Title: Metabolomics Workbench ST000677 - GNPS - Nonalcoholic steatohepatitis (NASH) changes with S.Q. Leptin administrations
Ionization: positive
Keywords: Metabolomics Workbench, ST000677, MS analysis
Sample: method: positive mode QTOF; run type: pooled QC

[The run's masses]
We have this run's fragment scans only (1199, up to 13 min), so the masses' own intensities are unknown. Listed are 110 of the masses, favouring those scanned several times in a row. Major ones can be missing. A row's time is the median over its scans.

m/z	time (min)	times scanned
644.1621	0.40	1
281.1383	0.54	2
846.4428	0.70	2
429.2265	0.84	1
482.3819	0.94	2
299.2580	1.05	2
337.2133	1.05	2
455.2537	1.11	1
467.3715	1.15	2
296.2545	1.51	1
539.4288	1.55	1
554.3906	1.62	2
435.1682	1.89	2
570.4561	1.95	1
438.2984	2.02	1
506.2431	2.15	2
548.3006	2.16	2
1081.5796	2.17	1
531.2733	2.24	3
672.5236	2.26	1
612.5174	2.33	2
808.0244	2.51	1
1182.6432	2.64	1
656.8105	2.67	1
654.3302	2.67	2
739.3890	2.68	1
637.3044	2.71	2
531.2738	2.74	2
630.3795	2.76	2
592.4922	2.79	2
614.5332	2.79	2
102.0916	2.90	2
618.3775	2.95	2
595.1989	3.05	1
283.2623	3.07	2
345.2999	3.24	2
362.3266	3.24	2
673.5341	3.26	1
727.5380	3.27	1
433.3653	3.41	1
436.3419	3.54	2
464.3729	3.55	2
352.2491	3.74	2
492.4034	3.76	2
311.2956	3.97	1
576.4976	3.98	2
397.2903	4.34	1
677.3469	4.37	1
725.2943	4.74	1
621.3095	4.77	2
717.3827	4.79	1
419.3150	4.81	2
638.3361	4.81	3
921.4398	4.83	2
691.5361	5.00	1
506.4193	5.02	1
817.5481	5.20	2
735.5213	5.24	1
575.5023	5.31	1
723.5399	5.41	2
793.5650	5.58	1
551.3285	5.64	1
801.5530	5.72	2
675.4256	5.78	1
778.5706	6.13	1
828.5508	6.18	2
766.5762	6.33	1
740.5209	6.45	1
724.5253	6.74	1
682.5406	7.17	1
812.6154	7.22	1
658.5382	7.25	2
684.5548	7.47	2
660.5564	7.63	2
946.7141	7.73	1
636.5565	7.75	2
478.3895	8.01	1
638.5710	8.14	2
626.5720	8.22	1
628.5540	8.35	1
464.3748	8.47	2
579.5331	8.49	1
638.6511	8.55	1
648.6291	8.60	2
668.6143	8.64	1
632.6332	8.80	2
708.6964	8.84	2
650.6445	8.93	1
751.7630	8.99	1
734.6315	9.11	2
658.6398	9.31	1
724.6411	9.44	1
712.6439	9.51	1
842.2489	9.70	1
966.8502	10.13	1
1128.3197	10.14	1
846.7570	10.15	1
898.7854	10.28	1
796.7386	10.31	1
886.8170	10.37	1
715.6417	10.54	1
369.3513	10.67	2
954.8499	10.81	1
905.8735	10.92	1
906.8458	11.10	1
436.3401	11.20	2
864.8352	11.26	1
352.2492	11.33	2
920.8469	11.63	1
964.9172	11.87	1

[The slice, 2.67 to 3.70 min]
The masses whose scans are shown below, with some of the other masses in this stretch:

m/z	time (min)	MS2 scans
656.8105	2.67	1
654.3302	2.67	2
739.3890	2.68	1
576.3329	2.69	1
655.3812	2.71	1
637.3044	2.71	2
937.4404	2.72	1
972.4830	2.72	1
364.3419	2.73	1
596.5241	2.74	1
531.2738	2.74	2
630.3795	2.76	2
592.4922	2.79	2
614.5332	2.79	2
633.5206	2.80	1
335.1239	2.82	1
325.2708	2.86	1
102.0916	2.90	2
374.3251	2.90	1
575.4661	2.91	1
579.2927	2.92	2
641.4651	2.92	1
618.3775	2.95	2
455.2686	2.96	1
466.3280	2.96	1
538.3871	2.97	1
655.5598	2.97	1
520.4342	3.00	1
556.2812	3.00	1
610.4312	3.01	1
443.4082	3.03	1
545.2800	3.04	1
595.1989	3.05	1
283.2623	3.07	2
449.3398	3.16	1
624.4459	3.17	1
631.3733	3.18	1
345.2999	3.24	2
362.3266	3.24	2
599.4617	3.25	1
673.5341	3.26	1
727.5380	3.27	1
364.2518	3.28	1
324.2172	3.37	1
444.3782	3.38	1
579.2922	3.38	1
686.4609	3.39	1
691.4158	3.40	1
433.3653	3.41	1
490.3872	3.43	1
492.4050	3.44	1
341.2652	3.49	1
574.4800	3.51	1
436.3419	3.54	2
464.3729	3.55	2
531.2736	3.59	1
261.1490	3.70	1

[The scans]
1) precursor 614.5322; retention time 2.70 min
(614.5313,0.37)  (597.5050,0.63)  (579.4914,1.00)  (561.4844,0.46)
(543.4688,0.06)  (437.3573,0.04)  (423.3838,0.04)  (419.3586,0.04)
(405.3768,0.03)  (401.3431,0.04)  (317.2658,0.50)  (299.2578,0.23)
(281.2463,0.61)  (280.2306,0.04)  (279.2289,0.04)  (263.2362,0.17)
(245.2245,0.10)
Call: Likely formula C36H68O6 ([M+NH4]+, ion C36H72NO6+).
Peak assignments: 245.2245 = C18H29+; 263.2362 = C18H31O+; 281.2463 = C18H33O2+; 299.2578 = C18H35O3+; 561.4844 = C36H65O4+ (2 H2O + NH3 lost); 597.5050 = C36H69O6+ (NH3 lost); 614.5313 = precursor

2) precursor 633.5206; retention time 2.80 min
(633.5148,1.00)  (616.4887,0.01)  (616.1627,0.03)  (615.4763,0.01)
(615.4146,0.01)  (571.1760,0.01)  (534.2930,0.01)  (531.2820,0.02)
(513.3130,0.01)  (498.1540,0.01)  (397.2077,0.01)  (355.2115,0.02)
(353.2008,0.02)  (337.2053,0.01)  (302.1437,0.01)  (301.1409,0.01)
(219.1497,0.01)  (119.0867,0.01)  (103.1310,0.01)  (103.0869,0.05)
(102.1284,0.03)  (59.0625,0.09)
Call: Best ion formula, uncertain: C38H69N2O5+. This ion alone may not settle the call.

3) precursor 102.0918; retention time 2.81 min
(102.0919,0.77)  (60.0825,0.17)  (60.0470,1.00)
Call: Best ion formula, uncertain: C5H12NO+.

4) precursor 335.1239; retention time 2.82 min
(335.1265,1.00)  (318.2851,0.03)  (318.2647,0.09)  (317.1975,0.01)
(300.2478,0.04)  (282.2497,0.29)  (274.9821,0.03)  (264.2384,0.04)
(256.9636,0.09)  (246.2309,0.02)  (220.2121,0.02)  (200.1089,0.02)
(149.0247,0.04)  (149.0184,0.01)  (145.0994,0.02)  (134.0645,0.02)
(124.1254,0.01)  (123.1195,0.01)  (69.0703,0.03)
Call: Best ion formula, uncertain: C19H20NaO4+. This ion alone may not settle the call.

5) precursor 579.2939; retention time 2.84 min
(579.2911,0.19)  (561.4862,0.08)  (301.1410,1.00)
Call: Composition C32H44NaO8+; not identified further.

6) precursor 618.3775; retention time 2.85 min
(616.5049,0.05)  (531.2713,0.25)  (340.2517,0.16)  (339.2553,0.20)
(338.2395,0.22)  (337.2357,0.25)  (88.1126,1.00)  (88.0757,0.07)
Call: By mass alone: 88.1126 C5H14N+, 88.0757 C4H10NO+.

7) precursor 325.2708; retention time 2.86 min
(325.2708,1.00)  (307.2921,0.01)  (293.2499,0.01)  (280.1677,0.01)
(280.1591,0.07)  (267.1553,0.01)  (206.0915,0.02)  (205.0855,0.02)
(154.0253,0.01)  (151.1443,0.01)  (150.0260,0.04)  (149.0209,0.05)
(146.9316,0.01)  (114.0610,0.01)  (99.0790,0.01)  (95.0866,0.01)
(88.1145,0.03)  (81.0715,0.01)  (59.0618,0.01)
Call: Composition C18H38NaO3+; not identified further. This ion alone may not settle the call.

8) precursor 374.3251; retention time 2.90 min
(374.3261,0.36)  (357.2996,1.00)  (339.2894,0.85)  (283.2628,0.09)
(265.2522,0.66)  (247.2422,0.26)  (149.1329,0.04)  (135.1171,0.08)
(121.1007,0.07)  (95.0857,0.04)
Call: Lipid MG 18:1 (C21H40O4, [M+NH4]+); chains and positions are not fixed.
Peak assignments: 121.1007 = C9H13+; 135.1171 = C10H15+; 247.2422 = C18H31+; 265.2522 = C18H33O+; 283.2628 = C18H35O2+ (C3H9NO2 lost); 339.2894 = C21H39O3+ (H2O + NH3 lost); 357.2996 = C21H41O4+ (NH3 lost); 374.3261 = precursor

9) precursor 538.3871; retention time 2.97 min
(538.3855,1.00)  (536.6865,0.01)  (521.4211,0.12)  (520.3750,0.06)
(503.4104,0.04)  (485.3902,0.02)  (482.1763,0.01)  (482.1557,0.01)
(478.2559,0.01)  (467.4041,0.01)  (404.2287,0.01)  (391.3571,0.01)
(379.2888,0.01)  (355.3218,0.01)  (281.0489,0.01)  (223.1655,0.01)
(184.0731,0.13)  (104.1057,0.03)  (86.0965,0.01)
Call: Level 3: LPC 19:0 | C27H56NO7P | [M+H]+.
Peak assignments: 86.0965 = C5H12N+; 184.0731 = C5H15NO4P+; 355.3218 = C22H43O3+; 391.3571 = C26H47O2+; 520.3750 = C27H55NO6P+ (H2O lost); 538.3855 = precursor

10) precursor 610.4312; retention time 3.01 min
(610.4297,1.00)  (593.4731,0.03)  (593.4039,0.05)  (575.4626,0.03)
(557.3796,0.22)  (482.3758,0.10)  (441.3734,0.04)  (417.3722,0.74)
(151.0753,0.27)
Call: Likely formula C34H56O8 ([M+NH4]+, ion C34H60NO8+). Class: Prenol lipids.
Chance of each structure for C34H56O8 [M+NH4]+: Cc1c(OC2OC(C(=O)O)C(O)C(O)C2O)cc2c(c1C)OC(C)(CCCC(C)CCCC(C)CCCC(C)C)CC2 (in silico), p=0.19; other, p=0.81
Peak assignments: 151.0753 = C9H11O2+; 417.3722 = C28H49O2+; 441.3734 = C30H49O2+; 482.3758 = C32H50O3+•; 557.3796 = C34H53O6+ (2 H2O + NH3 lost); 593.4039 = C34H57O8+ (NH3 lost); 610.4297 = precursor

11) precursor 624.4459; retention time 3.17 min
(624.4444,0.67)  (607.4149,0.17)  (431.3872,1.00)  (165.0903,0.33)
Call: Likely formula C35H58O8 ([M+NH4]+, ion C35H62NO8+). Class: Prenol lipids.
Chance of each structure for C35H58O8 [M+NH4]+: Cc1c(C)c2c(c(C)c1OC1OC(C(=O)O)C(O)C(O)C1O)CCC(C)(CCCC(C)CCCC(C)CCCC(C)C)O2 (in silico), p=0.23; other, p=0.77
Peak assignments: 165.0903 = C10H13O2+; 431.3872 = C29H51O2+; 624.4444 = precursor

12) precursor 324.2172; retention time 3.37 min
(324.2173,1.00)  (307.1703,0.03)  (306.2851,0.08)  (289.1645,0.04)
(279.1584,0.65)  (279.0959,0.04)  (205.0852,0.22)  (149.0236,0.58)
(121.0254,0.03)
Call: Best ion formula, uncertain: C18H30NO4+. This spectrum alone may not be enough to confirm it.
Chance of each structure for C18H26O4 [M+NH4]+: Dipentyl phthalate, CCCCCOC(=O)c1ccccc1C(=O)OCCCCC, p=0.28; other, p=0.72
Peak assignments: 149.0236 = C8H5O3+; 279.1584 = C16H23O4+ (C2H7N lost); 324.2173 = precursor

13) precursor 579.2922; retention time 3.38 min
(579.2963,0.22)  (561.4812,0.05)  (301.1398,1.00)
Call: Best ion formula, uncertain: C32H44NaO8+.
Peak assignments: 301.1398 = C16H22NaO4+; 579.2963 = precursor

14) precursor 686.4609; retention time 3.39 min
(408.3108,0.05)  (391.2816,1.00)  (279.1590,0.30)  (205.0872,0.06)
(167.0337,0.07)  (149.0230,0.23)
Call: Best ion formula, uncertain: C40H64NO8+. This ion alone may not settle the call.
Peak assignments: 149.0230 = C8H5O3+; 167.0337 = C8H7O4+; 279.1590 = C16H23O4+; 391.2816 = C24H39O4+; 408.3108 = C24H42NO4+

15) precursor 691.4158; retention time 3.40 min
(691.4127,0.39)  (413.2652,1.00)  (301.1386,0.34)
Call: Best ion formula, uncertain: C40H60NaO8+.
Peak assignments: 301.1386 = C16H22NaO4+; 413.2652 = C24H38NaO4+; 691.4127 = precursor

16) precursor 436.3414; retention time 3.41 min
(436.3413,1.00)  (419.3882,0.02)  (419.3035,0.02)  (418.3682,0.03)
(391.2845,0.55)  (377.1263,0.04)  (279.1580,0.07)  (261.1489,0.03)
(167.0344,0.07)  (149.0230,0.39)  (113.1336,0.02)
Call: Likely formula C26H42O4 ([M+NH4]+, ion C26H46NO4+). Class: Benzene and substituted derivatives.
Peak assignments: 149.0230 = C8H5O3+; 167.0344 = C8H7O4+; 279.1580 = C16H23O4+; 391.2845 = C24H39O4+ (C2H7N lost); 436.3413 = precursor

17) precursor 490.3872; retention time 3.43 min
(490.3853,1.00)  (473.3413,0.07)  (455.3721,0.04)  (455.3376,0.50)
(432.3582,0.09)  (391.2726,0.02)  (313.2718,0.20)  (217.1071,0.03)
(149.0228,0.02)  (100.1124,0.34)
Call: Likely formula C30H51NO4 ([M+H]+, ion C30H52NO4+).
Peak assignments: 100.1124 = C6H14N+; 313.2718 = C19H37O3+; 432.3582 = C28H48O3+•; 490.3853 = precursor

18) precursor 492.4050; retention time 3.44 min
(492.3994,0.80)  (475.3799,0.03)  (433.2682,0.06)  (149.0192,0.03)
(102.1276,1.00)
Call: By mass alone: 102.1276 C6H16N+. Candidate ion formulas, none certain: C30H54NO4+ 0.79.

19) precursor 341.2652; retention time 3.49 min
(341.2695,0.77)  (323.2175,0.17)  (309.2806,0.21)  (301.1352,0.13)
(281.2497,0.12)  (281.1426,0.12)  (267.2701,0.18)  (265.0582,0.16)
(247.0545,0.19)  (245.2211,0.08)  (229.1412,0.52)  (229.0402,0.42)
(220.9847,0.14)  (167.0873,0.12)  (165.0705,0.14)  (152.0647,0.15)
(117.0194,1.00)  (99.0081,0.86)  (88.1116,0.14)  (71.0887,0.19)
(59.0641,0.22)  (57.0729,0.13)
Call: By mass alone: 99.0081 C4H3O3+, 88.1116 C5H14N+.

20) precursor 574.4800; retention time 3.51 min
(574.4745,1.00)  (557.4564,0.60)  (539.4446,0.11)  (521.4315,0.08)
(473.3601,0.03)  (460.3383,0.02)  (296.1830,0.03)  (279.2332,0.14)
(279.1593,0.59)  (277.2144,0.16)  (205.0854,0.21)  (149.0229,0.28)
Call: Neutral losses: H2O + NH3 to 539.4446. Candidate ion formulas, none certain: C34H65NNaO4+ 0.13.

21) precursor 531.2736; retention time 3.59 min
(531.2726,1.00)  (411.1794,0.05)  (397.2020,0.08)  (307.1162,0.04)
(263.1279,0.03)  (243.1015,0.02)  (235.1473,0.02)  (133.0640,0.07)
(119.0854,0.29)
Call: Candidate ion formulas, none certain: C33H39O6+ 0.55. If C33H39O6+: fragments: 411.1794 C24H27O6+, 397.2020 C24H29O5+, 307.1162 C16H19O6+, 263.1279 C15H19O4+, 243.1015 C15H15O3+, 235.1473 C18H19+, 133.0640 C9H9O+, 119.0854 C9H11+.

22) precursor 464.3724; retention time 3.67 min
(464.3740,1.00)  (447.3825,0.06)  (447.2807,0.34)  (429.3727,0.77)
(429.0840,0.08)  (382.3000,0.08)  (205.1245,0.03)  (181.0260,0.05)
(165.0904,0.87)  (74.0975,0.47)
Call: Best ion formula, uncertain: C28H50NO4+. A better scan would help confirm this.

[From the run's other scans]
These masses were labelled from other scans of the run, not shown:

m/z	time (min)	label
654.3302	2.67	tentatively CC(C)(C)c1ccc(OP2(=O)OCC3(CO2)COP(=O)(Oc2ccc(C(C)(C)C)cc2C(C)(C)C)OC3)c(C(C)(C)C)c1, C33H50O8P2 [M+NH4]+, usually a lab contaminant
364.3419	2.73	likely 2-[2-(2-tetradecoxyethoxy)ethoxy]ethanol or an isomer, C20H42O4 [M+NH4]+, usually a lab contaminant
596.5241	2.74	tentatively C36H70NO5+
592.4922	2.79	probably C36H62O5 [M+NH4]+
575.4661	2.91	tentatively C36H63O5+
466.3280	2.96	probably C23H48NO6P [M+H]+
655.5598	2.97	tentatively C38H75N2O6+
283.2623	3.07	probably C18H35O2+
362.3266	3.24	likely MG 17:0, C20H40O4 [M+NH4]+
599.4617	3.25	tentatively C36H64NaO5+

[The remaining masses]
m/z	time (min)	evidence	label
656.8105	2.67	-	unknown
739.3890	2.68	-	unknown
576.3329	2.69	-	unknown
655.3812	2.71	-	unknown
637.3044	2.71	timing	probably [M+H]+ of the molecule that gives 654.3302 (C33H50O8P2), usually a lab contaminant
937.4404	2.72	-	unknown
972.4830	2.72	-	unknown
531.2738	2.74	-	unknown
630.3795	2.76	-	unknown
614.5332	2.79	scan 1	probably C36H68O6 [M+NH4]+
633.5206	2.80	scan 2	tentatively C38H69N2O5+
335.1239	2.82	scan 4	tentatively C19H20NaO4+
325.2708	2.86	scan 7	probably C18H38NaO3+
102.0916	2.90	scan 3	tentatively C5H12NO+
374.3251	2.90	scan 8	MG 18:1, C21H40O4 [M+NH4]+
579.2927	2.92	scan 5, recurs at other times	C32H44NaO8+ (perhaps background, or a peak's tail)
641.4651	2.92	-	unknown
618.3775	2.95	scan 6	unknown
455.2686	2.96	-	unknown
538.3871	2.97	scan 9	LPC 19:0, C27H56NO7P [M+H]+
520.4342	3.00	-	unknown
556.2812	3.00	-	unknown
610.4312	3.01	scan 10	probably C34H56O8 [M+NH4]+
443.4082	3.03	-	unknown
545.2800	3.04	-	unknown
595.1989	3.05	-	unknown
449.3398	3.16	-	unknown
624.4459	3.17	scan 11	probably C35H58O8 [M+NH4]+
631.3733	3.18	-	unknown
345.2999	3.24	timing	probably [M+H]+ of the molecule that gives 362.3266 (likely MG 17:0)
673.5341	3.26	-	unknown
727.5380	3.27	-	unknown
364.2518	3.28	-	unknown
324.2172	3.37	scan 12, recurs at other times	tentatively C18H30NO4+ (perhaps background, or a peak's tail)
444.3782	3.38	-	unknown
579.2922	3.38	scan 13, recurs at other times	tentatively C32H44NaO8+ (perhaps background, or a peak's tail)
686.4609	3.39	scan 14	tentatively C40H64NO8+
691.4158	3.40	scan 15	tentatively C40H60NaO8+
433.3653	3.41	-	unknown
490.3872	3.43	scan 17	probably C30H51NO4 [M+H]+
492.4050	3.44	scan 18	unknown
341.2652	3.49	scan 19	unknown
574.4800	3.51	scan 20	unknown
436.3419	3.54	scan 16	probably C26H42O4 [M+NH4]+
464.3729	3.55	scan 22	tentatively C28H50NO4+
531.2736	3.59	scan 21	unknown
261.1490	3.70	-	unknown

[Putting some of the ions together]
- At 2.67 min, 2 masses probably come from one molecule, tentatively CC(C)(C)c1ccc(OP2(=O)OCC3(CO2)COP(=O)(Oc2ccc(C(C)(C)C)cc2C(C)(C)C)OC3)c(C(C)(C)C)c1 (C33H50O8P2), usually a lab contaminant: 654.3302 [M+NH4]+ and 637.3044 [M+H]+.
- At 3.24 min, 2 masses probably come from one molecule, likely MG 17:0 (C20H40O4): 362.3266 [M+NH4]+ and 345.2999 [M+H]+.